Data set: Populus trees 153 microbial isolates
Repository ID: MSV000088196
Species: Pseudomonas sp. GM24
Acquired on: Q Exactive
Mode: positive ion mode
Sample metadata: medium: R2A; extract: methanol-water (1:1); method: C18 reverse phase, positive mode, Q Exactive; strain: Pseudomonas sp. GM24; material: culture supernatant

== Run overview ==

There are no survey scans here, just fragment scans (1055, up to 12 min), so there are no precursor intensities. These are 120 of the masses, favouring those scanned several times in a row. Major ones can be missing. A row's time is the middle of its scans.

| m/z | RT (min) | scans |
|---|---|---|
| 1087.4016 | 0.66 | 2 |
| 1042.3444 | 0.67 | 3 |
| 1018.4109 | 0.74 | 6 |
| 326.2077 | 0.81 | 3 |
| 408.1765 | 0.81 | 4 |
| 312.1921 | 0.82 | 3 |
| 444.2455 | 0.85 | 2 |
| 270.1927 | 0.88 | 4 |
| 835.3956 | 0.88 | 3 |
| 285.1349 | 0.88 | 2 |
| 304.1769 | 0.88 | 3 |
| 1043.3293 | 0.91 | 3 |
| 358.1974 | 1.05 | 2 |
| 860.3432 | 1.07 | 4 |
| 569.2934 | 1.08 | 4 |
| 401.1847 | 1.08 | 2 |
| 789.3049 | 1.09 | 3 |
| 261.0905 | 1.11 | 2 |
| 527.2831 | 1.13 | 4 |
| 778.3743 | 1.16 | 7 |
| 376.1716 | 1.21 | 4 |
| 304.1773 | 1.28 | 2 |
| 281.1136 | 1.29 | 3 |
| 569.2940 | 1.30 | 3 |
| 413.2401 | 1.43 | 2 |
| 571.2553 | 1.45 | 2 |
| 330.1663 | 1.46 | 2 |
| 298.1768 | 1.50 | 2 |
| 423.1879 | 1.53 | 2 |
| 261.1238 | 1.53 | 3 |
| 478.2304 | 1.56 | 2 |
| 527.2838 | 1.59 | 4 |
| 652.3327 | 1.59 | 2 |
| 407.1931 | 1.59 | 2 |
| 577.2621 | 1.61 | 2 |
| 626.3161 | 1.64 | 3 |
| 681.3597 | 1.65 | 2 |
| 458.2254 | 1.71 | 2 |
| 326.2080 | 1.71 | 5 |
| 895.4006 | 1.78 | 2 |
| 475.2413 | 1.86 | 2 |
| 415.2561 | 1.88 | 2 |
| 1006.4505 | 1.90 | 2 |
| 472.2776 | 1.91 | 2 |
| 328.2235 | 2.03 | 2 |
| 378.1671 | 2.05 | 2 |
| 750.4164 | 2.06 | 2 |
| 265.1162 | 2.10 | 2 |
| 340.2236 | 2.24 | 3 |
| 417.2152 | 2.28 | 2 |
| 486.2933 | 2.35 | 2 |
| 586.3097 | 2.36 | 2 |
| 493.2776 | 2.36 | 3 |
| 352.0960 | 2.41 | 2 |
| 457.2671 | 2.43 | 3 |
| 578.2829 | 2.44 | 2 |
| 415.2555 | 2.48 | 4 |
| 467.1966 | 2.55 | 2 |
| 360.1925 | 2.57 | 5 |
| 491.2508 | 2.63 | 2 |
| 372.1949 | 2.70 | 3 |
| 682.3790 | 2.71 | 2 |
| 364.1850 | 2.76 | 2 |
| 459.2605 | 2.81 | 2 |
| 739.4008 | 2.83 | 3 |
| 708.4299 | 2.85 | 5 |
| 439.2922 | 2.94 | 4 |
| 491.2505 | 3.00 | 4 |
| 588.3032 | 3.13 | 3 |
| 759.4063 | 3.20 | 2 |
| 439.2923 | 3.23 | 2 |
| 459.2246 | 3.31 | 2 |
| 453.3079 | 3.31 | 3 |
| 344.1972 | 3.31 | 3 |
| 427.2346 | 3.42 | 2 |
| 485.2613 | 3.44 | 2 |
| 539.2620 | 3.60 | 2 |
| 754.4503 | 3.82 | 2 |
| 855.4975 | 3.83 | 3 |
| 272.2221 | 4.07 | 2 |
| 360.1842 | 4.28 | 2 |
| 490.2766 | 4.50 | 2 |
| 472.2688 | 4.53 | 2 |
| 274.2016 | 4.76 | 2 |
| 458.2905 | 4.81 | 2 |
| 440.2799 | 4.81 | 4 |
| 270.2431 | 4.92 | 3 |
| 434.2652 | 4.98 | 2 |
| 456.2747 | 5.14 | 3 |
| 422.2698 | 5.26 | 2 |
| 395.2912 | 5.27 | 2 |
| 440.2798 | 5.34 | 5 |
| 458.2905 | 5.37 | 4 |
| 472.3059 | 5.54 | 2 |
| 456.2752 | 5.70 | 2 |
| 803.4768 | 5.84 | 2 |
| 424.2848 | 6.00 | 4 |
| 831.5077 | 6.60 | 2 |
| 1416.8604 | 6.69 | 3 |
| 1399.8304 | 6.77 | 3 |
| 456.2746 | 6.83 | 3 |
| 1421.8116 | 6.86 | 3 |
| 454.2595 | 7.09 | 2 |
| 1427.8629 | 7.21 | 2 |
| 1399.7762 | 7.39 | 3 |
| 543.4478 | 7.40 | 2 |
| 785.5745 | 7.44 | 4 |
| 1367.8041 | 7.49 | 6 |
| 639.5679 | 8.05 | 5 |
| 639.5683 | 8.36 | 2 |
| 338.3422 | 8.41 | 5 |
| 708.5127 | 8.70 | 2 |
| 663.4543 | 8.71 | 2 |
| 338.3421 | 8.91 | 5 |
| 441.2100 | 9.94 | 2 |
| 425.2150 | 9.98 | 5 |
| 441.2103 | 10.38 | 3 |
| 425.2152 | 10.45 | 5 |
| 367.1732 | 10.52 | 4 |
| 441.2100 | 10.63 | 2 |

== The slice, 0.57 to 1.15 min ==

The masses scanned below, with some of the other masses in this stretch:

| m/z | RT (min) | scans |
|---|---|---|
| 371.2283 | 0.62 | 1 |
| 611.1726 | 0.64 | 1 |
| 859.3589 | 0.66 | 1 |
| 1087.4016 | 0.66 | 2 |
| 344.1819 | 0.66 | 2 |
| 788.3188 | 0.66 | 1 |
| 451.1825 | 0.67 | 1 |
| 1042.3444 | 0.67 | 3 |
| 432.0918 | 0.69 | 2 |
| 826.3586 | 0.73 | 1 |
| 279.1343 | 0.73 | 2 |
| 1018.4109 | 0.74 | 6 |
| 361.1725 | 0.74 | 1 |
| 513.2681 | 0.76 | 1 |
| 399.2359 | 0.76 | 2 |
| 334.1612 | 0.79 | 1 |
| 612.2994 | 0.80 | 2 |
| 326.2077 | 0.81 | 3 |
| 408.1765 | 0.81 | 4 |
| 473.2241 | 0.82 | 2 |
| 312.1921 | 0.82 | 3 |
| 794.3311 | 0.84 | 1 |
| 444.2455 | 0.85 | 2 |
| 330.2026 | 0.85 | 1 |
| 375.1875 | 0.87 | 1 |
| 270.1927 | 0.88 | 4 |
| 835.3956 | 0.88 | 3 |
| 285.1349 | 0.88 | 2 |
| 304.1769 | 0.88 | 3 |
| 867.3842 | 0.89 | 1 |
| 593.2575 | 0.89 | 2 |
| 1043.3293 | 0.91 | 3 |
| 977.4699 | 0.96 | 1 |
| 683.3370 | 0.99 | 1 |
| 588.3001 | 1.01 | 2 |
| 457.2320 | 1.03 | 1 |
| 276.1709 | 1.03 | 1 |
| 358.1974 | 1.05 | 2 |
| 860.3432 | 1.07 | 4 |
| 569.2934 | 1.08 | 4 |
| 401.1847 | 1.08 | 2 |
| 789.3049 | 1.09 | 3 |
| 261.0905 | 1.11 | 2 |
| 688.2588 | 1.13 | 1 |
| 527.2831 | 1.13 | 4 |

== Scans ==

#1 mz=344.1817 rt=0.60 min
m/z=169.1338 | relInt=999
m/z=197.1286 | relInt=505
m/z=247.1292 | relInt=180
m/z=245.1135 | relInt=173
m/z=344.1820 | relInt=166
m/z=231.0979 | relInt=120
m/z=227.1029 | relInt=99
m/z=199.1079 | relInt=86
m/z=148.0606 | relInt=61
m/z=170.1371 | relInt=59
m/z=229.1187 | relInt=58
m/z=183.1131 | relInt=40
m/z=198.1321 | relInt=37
[M+H]+ of C15H25N3O6; a weak lead is Pro-Val-Glu, CC(C)C(NC(=O)C1CCCN1)C(=O)NC(CCC(=O)O)C(=O)O or something close to it. Confidence 0.51.
Assigned peaks: 148.0606 = C5H10NO4+ | 169.1338 = C9H17N2O+ | 197.1286 = C10H17N2O2+ | 199.1079 = C9H15N2O3+ | 227.1029 = C10H15N2O4+ | 229.1187 = C10H17N2O4+ | 231.0979 = C9H15N2O5+ | 245.1135 = C10H17N2O5+ (loss of C5H9NO) | 247.1292 = C10H19N2O5+ (loss of C5H7NO) | 344.1820 = C15H26N3O6+ precursor

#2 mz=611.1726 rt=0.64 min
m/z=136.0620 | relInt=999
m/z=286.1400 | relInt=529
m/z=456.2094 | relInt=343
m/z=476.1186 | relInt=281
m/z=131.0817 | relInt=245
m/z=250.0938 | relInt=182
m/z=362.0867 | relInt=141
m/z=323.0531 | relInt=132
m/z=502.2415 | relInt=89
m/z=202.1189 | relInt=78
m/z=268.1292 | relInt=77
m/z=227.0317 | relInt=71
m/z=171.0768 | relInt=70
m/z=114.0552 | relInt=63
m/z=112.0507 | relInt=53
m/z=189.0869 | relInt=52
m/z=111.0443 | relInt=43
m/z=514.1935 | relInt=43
Ion C21H28N10O10P+, likely [M+H]+ of C21H27N10O10P; structure open. Confidence 0.74. Class: Purine nucleotides.
Assigned peaks: 111.0443 = C6H7O2+ | 112.0507 = C4H6N3O+ | 114.0552 = C5H8NO2+ | 131.0817 = C5H11N2O2+ | 136.0620 = C5H6N5+ | 171.0768 = C7H11N2O3+ | 202.1189 = C8H16N3O3+ | 250.0938 = C10H12N5O3+ | 456.2094 = C20H26N9O4+
Structure candidates for C21H27N10O10P [M+H]+, most likely first: COC1C(O)C(COP(=O)(O)OC2C(O)C(CO)OC2n2cnc3c(N)ncnc32)OC1n1cnc2c(N)ncnc21 0.20 | COC1C(O)C(COP(=O)(O)OCC2OC(n3cnc4c(N)ncnc43)C(O)C2O)OC1n1cnc2c(N)ncnc21 0.09 | COCC1OC(n2cnc3c(N)ncnc32)C(OP(=O)(O)OCC2OC(n3cnc4c(N)ncnc43)C(O)C2O)C1O 0.09 | Nc1ncnc2c1ncn2C1OC(COP(=O)(O)COC2C(O)C(CO)OC2n2cnc3c(N)ncnc32)C(O)C1O 0.08 | Nc1ncnc2c1ncn2C1OC(COP(=O)(O)COC2C(CO)OC(n3cnc4c(N)ncnc43)C2O)C(O)C1O 0.04 | none of these 0.50

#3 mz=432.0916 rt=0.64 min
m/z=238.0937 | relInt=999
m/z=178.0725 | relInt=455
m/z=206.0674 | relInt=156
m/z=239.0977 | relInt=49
Ion formula probably C14H19N5O9P+. Confidence 0.64.
Assigned peaks: 178.0725 = C7H8N5O+ | 206.0674 = C8H8N5O2+ | 238.0937 = C9H12N5O3+
Structure candidates for C14H18N5O9P [M+H]+, most likely first: COC(=O)C(C)Nc1nc2c(ncn2C2OC3COP(=O)(O)OC3C2O)c(=O)[nH]1 (in silico) 0.12 | none of these 0.88

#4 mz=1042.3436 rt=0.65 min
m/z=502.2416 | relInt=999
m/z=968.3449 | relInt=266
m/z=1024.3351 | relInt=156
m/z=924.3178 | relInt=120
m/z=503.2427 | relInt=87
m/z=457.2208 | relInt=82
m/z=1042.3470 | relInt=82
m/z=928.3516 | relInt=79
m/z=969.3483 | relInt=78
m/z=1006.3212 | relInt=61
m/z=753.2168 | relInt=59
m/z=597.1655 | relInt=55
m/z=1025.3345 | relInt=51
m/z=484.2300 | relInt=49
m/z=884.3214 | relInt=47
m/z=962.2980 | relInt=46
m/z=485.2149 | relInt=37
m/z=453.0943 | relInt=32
Precursor loses H2O to 1024.3351, C2H2O3 to 968.3449. No confident formula. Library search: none.

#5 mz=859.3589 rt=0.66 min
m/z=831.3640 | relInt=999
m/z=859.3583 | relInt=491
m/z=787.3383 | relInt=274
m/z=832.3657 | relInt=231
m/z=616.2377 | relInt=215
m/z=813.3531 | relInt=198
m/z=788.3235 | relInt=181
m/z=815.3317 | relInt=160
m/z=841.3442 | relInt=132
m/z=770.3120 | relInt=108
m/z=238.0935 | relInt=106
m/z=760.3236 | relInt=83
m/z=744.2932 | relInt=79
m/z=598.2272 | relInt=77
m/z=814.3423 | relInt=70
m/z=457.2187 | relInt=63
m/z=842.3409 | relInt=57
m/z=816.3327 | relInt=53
Precursor loses CO to 831.3640, CH2O2 to 813.3531. No confident formula. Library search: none.

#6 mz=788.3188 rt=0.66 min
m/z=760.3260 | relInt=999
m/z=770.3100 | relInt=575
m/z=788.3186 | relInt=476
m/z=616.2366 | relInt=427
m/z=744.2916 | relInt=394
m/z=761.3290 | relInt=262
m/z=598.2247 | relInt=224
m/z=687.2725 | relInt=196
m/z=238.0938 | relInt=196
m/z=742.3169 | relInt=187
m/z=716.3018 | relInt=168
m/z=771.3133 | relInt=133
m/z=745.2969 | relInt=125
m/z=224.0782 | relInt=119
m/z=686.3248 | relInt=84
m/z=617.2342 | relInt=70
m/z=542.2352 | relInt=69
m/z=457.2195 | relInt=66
Precursor loses H2O to 770.3100, CO to 760.3260. No confident formula. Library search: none.

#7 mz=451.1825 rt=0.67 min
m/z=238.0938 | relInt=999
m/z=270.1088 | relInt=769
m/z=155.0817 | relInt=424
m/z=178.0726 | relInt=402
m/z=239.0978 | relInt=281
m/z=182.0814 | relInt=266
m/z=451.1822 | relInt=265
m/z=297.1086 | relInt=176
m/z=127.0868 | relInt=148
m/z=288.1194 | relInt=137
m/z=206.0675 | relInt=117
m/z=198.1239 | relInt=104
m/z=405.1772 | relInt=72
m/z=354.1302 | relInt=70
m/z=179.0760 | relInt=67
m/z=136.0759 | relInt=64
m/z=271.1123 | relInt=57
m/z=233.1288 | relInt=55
Ion C20H27N4O8+, likely [M+H]+ of C20H26N4O8; structure open. Confidence 0.99.
Assigned peaks: 127.0868 = C6H11N2O+ | 136.0759 = C8H10NO+ | 155.0817 = C7H11N2O2+ | 182.0814 = C9H12NO3+ | 198.1239 = C9H16N3O2+ | 233.1288 = C13H17N2O2+ | 270.1088 = C11H16N3O5+ | 288.1194 = C11H18N3O6+ | 297.1086 = C13H17N2O6+ | 354.1302 = C15H20N3O7+ (loss of C5H7NO) | 405.1772 = C19H25N4O6+ (loss of CH2O2) | 451.1822 = C20H27N4O8+ precursor
Structure candidates for C20H26N4O8 [M+H]+, most likely first: O=C(O)CC(NC(=O)CNC(=O)C1CCCN1)C(=O)NC(Cc1ccc(O)cc1)C(=O)O (in silico) 0.10 | none of these 0.90

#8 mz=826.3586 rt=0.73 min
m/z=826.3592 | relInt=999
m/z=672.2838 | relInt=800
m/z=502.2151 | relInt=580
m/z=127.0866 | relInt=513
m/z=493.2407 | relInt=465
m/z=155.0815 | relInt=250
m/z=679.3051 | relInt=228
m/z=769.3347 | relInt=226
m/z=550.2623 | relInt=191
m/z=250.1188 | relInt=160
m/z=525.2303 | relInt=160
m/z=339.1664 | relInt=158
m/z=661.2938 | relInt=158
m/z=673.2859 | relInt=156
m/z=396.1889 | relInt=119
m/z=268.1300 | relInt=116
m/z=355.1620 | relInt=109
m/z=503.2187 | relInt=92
By mass alone: 155.0815 C7H11N2O2+, 127.0866 C6H11N2O+. No confident formula. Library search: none.

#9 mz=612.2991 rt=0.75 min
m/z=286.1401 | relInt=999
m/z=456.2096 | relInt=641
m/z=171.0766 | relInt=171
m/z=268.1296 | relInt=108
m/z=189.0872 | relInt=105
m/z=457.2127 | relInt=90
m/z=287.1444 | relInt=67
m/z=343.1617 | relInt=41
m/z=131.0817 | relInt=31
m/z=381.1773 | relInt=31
By mass alone: 171.0766 C7H11N2O3+. Ranked ion formulas (unconfirmed): C26H42N7O10+ 0.10. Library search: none.

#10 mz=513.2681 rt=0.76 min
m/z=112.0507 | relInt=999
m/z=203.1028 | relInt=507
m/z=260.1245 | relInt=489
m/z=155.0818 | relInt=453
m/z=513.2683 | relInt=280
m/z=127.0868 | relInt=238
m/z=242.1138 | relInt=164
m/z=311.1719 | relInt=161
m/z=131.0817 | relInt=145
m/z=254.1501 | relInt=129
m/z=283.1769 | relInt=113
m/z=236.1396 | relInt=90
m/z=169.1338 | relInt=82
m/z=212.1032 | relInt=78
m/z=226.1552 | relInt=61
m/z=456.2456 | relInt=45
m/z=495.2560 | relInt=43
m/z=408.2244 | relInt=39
[M+H]+ of C22H36N6O8; a weak lead is CC(C)C(NC(=O)C1CCCN1C(=O)CN)C(=O)NCC(=O)N1CCCC1C(=O)NC(CO)C(=O)O or something close to it. Confidence 0.53.
Assigned peaks: 112.0507 = C4H6N3O+ | 127.0868 = C6H11N2O+ | 131.0817 = C5H11N2O2+ | 155.0818 = C7H11N2O2+ | 169.1338 = C9H17N2O+ | 203.1028 = C8H15N2O4+ | 212.1032 = C9H14N3O3+ | 226.1552 = C11H20N3O2+ | 236.1396 = C12H18N3O2+ | 242.1138 = C10H16N3O4+ | 254.1501 = C12H20N3O3+ | 260.1245 = C10H18N3O5+ | 283.1769 = C13H23N4O3+ | 311.1719 = C14H23N4O4+ | 456.2456 = C20H34N5O7+ (loss of C2H3NO) | 495.2560 = C22H35N6O7+ (loss of H2O) | 513.2683 = C22H37N6O8+ precursor

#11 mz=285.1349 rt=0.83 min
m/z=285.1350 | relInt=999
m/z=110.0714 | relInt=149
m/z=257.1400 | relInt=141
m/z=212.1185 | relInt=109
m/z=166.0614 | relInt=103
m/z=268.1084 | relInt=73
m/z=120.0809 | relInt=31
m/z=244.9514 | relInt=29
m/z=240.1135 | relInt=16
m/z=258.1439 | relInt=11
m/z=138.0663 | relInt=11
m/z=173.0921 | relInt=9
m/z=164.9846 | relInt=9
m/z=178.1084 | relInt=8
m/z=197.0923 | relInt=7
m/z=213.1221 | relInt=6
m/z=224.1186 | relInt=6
[M+H]+ of C15H16N4O2; a weak lead is CYCLO(-HIS-PHE), O=C1NC(Cc2cnc[nH]2)C(=O)NC1Cc1ccccc1 or something close to it. Confidence 0.65.
Assigned peaks: 110.0714 = C5H8N3+ | 120.0809 = C8H10N+ | 138.0663 = C6H8N3O+ | 166.0614 = C7H8N3O2+ | 212.1185 = C13H14N3+ (loss of C2H3NO2) | 240.1135 = C14H14N3O+ (loss of CH3NO) | 257.1400 = C14H17N4O+ (loss of CO) | 268.1084 = C15H14N3O2+ (loss of NH3) | 285.1350 = C15H17N4O2+ precursor

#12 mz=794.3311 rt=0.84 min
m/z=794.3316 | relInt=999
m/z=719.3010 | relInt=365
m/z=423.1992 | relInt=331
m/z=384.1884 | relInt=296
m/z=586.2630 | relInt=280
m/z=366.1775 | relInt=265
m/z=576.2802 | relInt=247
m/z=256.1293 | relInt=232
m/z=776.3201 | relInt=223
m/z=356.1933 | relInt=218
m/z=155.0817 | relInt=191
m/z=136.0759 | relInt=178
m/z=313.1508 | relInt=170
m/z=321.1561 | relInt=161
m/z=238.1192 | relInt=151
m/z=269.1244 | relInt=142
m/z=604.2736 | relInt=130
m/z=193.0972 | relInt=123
Ion formula probably C33H48N9O14+. Confidence 0.52.
Assigned peaks: 136.0759 = C8H10NO+ | 155.0817 = C7H11N2O2+ | 193.0972 = C10H13N2O2+ | 238.1192 = C11H16N3O3+ | 256.1293 = C11H18N3O4+ | 321.1561 = C15H21N4O4+ | 719.3010 = C31H43N8O12+ (loss of C2H5NO2) | 776.3201 = C33H46N9O13+ (loss of H2O) | 794.3316 = C33H48N9O14+ precursor

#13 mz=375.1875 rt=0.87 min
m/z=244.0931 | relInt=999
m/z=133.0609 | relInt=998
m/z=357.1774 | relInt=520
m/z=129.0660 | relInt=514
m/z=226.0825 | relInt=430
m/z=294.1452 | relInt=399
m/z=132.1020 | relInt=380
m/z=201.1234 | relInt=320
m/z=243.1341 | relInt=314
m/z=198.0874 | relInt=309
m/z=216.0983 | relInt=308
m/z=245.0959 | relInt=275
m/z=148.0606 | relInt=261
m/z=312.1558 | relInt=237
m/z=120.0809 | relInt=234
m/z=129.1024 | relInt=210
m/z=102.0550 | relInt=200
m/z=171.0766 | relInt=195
[M+H]+ of C15H26N4O7; a weak lead is Glu-Asn-Ile, CCC(C)C(NC(=O)C(CC(N)=O)NC(=O)C(N)CCC(=O)O)C(=O)O or something close to it. Confidence 0.51.
Assigned peaks: 102.0550 = C4H8NO2+ | 120.0809 = C8H10N+ | 129.0660 = C5H9N2O2+ | 129.1024 = C6H13N2O+ | 132.1020 = C6H14NO2+ | 133.0609 = C4H9N2O3+ | 148.0606 = C5H10NO4+ | 171.0766 = C7H11N2O3+ | 198.0874 = C8H12N3O3+ | 201.1234 = C9H17N2O3+ | 216.0983 = C8H14N3O4+ | 226.0825 = C9H12N3O4+ | 243.1341 = C11H19N2O4+ | 244.0931 = C9H14N3O5+ | 294.1452 = C14H20N3O4+ | 312.1558 = C14H22N3O5+ (loss of CH5NO2) | 357.1774 = C15H25N4O6+ (loss of H2O)

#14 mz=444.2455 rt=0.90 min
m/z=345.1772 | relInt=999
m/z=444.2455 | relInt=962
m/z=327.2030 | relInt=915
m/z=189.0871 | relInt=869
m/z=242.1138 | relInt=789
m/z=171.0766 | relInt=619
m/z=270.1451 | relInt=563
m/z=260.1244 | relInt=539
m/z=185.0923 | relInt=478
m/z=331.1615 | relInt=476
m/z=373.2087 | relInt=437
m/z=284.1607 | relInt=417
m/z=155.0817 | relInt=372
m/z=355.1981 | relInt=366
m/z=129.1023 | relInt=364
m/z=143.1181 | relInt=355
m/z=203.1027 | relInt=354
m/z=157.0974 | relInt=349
Ion formula probably C19H34N5O7+. Confidence 0.80.
Assigned peaks: 129.1023 = C6H13N2O+ | 143.1181 = C7H15N2O+ | 155.0817 = C7H11N2O2+ | 157.0974 = C7H13N2O2+ | 171.0766 = C7H11N2O3+ | 185.0923 = C8H13N2O3+ | 189.0871 = C7H13N2O4+ | 203.1027 = C8H15N2O4+ | 242.1138 = C10H16N3O4+ | 260.1244 = C10H18N3O5+ | 270.1451 = C12H20N3O4+ | 284.1607 = C13H22N3O4+ | 327.2030 = C15H27N4O4+ | 331.1615 = C13H23N4O6+ | 345.1772 = C14H25N4O6+ (loss of C5H9NO) | 355.1981 = C16H27N4O5+ (loss of C3H7NO2) | 373.2087 = C16H29N4O6+ (loss of C3H5NO) | 444.2455 = C19H34N5O7+ precursor

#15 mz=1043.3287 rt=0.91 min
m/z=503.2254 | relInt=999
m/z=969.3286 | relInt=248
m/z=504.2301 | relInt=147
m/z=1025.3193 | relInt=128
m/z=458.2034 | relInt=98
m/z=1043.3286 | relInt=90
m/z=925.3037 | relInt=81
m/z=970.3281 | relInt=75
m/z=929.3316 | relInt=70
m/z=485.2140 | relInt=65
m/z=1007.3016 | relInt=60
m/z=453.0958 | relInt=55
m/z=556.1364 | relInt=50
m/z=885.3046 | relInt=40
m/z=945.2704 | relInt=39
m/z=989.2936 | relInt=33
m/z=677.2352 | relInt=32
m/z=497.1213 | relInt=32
Precursor loses H2O to 1025.3193, C2H2O3 to 969.3286. No confident formula. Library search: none.

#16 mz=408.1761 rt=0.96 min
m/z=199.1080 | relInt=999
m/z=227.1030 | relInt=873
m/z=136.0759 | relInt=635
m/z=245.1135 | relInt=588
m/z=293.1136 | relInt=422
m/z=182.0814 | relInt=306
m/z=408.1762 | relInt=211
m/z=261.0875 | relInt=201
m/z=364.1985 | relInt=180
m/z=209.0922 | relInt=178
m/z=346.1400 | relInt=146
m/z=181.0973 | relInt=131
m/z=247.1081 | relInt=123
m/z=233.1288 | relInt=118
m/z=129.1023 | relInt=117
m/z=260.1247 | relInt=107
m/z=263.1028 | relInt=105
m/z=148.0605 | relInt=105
[M+H]+ of C19H25N3O7; a weak lead is Pro-Glu-Tyr, O=C(O)CCC(NC(=O)C1CCCN1)C(=O)NC(Cc1ccc(O)cc1)C(=O)O or something close to it. Confidence 0.52.
Assigned peaks: 129.1023 = C6H13N2O+ | 136.0759 = C8H10NO+ | 148.0605 = C5H10NO4+ | 181.0973 = C9H13N2O2+ | 182.0814 = C9H12NO3+ | 199.1080 = C9H15N2O3+ | 209.0922 = C10H13N2O3+ | 227.1030 = C10H15N2O4+ | 233.1288 = C13H17N2O2+ | 245.1135 = C10H17N2O5+ | 247.1081 = C13H15N2O3+ | 260.1247 = C10H18N3O5+ | 261.0875 = C13H13N2O4+ | 263.1028 = C13H15N2O4+ | 293.1136 = C14H17N2O5+ | 346.1400 = C17H20N3O5+ (loss of C2H6O2) | 408.1762 = C19H26N3O7+ precursor
Structure candidates for C19H25N3O7 [M+H]+, most likely first: Pro-Glu-Tyr, O=C(O)CCC(NC(=O)C1CCCN1)C(=O)NC(Cc1ccc(O)cc1)C(=O)O 0.30 | none of these 0.70

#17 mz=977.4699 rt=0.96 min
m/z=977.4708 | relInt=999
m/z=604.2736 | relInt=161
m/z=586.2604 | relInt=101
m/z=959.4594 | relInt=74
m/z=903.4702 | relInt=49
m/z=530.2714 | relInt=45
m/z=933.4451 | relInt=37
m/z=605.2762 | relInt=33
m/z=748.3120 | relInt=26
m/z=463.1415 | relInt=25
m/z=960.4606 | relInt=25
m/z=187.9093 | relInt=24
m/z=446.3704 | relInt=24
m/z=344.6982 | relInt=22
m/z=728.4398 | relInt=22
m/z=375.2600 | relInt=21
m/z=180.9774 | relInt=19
Precursor loses H2O to 959.4594, C2H2O3 to 903.4702. No confident formula. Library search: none.

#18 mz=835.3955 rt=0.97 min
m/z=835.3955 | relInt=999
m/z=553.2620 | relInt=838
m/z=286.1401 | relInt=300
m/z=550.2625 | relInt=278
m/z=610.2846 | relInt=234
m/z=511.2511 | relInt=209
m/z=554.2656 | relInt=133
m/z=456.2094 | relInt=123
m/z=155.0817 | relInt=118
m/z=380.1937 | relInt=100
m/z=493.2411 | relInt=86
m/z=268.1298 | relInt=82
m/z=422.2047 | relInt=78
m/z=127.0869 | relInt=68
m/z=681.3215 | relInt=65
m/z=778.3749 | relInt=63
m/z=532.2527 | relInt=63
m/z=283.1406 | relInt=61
Ion formula probably C36H55N10O13+. Confidence 0.75.
Assigned peaks: 127.0869 = C6H11N2O+ | 155.0817 = C7H11N2O2+ | 268.1298 = C12H18N3O4+ | 283.1406 = C12H19N4O4+ | 286.1401 = C12H20N3O5+ | 778.3749 = C34H52N9O12+ (loss of C2H3NO) | 835.3955 = C36H55N10O13+ precursor

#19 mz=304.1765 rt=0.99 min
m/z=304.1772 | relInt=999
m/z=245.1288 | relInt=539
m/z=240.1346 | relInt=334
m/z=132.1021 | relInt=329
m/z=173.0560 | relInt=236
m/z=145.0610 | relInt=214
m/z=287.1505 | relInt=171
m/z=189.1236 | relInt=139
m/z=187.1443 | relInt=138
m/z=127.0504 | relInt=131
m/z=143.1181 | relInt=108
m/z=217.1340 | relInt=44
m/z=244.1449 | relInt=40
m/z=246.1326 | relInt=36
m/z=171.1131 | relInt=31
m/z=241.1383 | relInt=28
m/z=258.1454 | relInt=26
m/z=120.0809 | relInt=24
[M+H]+ of C15H21N5O2; a weak lead is N=C(N)NCCCC1NC(=O)C(Cc2ccccc2)NC1=O or something close to it. Confidence 0.60.
Assigned peaks: 120.0809 = C8H10N+ | 127.0504 = C5H7N2O2+ | 132.1021 = C6H14NO2+ | 143.1181 = C7H15N2O+ | 171.1131 = C8H15N2O2+ | 187.1443 = C9H19N2O2+ | 217.1340 = C13H17N2O+ (loss of C2H5N3O) | 244.1449 = C14H18N3O+ (loss of CH4N2O) | 245.1288 = C14H17N2O2+ (loss of CH5N3) | 287.1505 = C15H19N4O2+ (loss of NH3) | 304.1772 = C15H22N5O2+ precursor

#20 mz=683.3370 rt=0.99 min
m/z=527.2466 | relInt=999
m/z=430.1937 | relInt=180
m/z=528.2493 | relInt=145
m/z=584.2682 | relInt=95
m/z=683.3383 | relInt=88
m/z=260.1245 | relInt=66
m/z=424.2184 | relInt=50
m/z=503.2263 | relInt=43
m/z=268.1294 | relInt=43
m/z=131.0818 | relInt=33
Ion formula probably C29H47N8O11+. Confidence 0.59.
Assigned peaks: 260.1245 = C10H18N3O5+ | 268.1294 = C12H18N3O4+ | 430.1937 = C17H28N5O8+ | 503.2263 = C23H31N6O7+ | 527.2466 = C22H35N6O9+ | 584.2682 = C24H38N7O10+ (loss of C5H9NO) | 683.3383 = C29H47N8O11+ precursor

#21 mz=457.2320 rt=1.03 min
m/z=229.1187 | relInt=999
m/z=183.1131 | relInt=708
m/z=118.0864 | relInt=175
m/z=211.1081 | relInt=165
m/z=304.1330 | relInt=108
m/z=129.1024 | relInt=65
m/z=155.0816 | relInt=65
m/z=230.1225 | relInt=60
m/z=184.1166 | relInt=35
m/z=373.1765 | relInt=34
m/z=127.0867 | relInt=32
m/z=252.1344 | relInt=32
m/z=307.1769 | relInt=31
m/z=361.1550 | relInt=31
Ion formula probably C20H33N4O8+. Confidence 0.79.
Assigned peaks: 118.0864 = C5H12NO2+ | 129.1024 = C6H13N2O+ | 155.0816 = C7H11N2O2+ | 183.1131 = C9H15N2O2+ | 211.1081 = C10H15N2O3+ | 229.1187 = C10H17N2O4+

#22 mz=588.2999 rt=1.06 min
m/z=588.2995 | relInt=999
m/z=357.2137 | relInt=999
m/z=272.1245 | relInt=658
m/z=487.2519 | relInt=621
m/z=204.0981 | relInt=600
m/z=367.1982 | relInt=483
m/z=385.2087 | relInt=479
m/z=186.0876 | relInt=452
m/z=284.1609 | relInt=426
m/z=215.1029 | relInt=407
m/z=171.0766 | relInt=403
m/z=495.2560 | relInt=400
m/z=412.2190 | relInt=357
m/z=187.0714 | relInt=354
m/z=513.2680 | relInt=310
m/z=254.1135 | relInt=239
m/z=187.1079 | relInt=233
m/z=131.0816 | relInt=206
Ion C24H42N7O10+, likely [M+H]+ of C24H41N7O10; structure open. A better scan would help confirm this. Confidence 0.84.
Assigned peaks: 131.0816 = C5H11N2O2+ | 171.0766 = C7H11N2O3+ | 186.0876 = C7H12N3O3+ | 187.0714 = C7H11N2O4+ | 187.1079 = C8H15N2O3+ | 204.0981 = C7H14N3O4+ | 215.1029 = C9H15N2O4+ | 254.1135 = C11H16N3O4+ | 272.1245 = C11H18N3O5+ | 284.1609 = C13H22N3O4+ | 367.1982 = C17H27N4O5+ | 487.2519 = C20H35N6O8+ | 495.2560 = C22H35N6O7+ (loss of C2H7NO3) | 513.2680 = C22H37N6O8+ (loss of C2H5NO2) | 588.2995 = C24H42N7O10+ precursor

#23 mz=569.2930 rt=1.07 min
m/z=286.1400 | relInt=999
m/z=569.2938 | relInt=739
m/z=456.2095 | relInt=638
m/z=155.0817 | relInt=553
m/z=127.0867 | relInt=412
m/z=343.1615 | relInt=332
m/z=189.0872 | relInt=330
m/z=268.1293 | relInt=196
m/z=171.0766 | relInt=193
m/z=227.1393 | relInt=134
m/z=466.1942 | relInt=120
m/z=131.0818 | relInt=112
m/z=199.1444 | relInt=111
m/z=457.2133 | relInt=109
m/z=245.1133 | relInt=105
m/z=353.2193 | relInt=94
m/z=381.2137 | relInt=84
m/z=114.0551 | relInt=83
Ion C25H41N6O9+, likely [M+H]+ of C25H40N6O9; structure open. Confidence 0.97.
Assigned peaks: 114.0551 = C5H8NO2+ | 127.0867 = C6H11N2O+ | 131.0818 = C5H11N2O2+ | 155.0817 = C7H11N2O2+ | 171.0766 = C7H11N2O3+ | 189.0872 = C7H13N2O4+ | 199.1444 = C10H19N2O2+ | 227.1393 = C11H19N2O3+ | 245.1133 = C10H17N2O5+ | 268.1293 = C12H18N3O4+ | 286.1400 = C12H20N3O5+ | 343.1615 = C14H23N4O6+ | 353.2193 = C17H29N4O4+ | 456.2095 = C19H30N5O8+ | 466.1942 = C20H28N5O8+ | 569.2938 = C25H41N6O9+ precursor

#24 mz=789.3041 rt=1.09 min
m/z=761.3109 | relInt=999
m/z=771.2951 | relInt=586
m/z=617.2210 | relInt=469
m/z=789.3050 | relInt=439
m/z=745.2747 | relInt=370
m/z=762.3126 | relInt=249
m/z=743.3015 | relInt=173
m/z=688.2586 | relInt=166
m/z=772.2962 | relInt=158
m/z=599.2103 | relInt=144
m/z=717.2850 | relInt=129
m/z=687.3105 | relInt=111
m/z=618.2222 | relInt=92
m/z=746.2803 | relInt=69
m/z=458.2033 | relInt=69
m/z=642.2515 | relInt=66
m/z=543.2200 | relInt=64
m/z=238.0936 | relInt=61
Precursor loses H2O to 771.2951, CO to 761.3109. No confident formula. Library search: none.

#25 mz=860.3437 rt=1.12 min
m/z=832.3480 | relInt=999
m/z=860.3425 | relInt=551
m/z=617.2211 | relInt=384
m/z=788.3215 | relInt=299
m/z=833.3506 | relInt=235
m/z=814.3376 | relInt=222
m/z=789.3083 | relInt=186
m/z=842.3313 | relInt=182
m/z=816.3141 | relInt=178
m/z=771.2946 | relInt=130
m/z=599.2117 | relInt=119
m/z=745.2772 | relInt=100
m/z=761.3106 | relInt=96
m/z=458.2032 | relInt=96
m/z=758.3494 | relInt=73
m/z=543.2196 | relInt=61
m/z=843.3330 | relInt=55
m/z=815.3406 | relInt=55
Precursor loses CO to 832.3480, CH2O2 to 814.3376. No confident formula. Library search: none.

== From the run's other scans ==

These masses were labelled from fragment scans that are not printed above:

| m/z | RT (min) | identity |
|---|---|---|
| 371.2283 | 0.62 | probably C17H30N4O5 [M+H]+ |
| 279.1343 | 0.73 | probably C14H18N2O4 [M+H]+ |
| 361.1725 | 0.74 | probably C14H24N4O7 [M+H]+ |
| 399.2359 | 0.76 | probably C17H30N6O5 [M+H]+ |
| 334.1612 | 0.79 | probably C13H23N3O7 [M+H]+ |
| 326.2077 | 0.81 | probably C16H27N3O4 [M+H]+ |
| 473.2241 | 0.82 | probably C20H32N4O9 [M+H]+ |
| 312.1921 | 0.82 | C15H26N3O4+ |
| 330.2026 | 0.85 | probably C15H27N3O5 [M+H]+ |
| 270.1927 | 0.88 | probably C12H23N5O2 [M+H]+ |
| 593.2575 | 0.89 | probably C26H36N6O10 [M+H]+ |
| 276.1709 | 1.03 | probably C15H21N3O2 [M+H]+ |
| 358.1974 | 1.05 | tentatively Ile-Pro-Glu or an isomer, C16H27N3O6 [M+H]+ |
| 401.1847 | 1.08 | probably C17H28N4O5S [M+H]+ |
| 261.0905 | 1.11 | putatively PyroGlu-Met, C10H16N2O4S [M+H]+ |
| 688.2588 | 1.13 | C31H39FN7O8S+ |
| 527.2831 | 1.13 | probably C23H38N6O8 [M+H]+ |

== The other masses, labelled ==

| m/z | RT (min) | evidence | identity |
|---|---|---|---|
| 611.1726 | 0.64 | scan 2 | probably C21H27N10O10P [M+H]+ |
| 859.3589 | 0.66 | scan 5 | unassigned |
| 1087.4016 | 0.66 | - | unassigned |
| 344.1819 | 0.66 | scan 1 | tentatively Pro-Val-Glu or an isomer, C15H25N3O6 [M+H]+ |
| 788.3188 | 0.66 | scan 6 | unassigned |
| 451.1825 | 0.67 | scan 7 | probably C20H26N4O8 [M+H]+ |
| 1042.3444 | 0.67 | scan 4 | unassigned |
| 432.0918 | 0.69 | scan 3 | tentatively C14H19N5O9P+ |
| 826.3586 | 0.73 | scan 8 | unassigned |
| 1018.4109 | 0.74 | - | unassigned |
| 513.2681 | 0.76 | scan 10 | tentatively CC(C)C(NC(=O)C1CCCN1C(=O)CN)C(=O)NCC(=O)N1CCCC1C(=O)NC(CO)C(=O)O or an isomer, C22H36N6O8 [M+H]+ |
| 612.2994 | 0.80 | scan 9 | unassigned |
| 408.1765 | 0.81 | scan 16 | tentatively Pro-Glu-Tyr or an isomer, C19H25N3O7 [M+H]+ |
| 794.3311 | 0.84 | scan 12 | tentatively C33H48N9O14+ |
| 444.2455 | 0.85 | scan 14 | tentatively C19H34N5O7+ |
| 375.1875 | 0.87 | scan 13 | tentatively Glu-Asn-Ile or an isomer, C15H26N4O7 [M+H]+ |
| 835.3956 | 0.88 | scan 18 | tentatively C36H55N10O13+ |
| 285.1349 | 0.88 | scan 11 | tentatively CYCLO(-HIS-PHE) or an isomer, C15H16N4O2 [M+H]+ |
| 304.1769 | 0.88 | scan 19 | tentatively N=C(N)NCCCC1NC(=O)C(Cc2ccccc2)NC1=O or an isomer, C15H21N5O2 [M+H]+ |
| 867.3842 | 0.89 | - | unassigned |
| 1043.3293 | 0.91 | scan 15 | unassigned |
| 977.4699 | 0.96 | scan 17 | unassigned |
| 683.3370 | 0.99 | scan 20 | tentatively C29H47N8O11+ |
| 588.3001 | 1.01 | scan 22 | probably C24H41N7O10 [M+H]+ |
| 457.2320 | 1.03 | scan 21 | tentatively C20H33N4O8+ |
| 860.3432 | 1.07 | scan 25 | unassigned |
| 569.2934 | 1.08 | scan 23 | probably C25H40N6O9 [M+H]+ |
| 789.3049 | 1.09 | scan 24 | unassigned |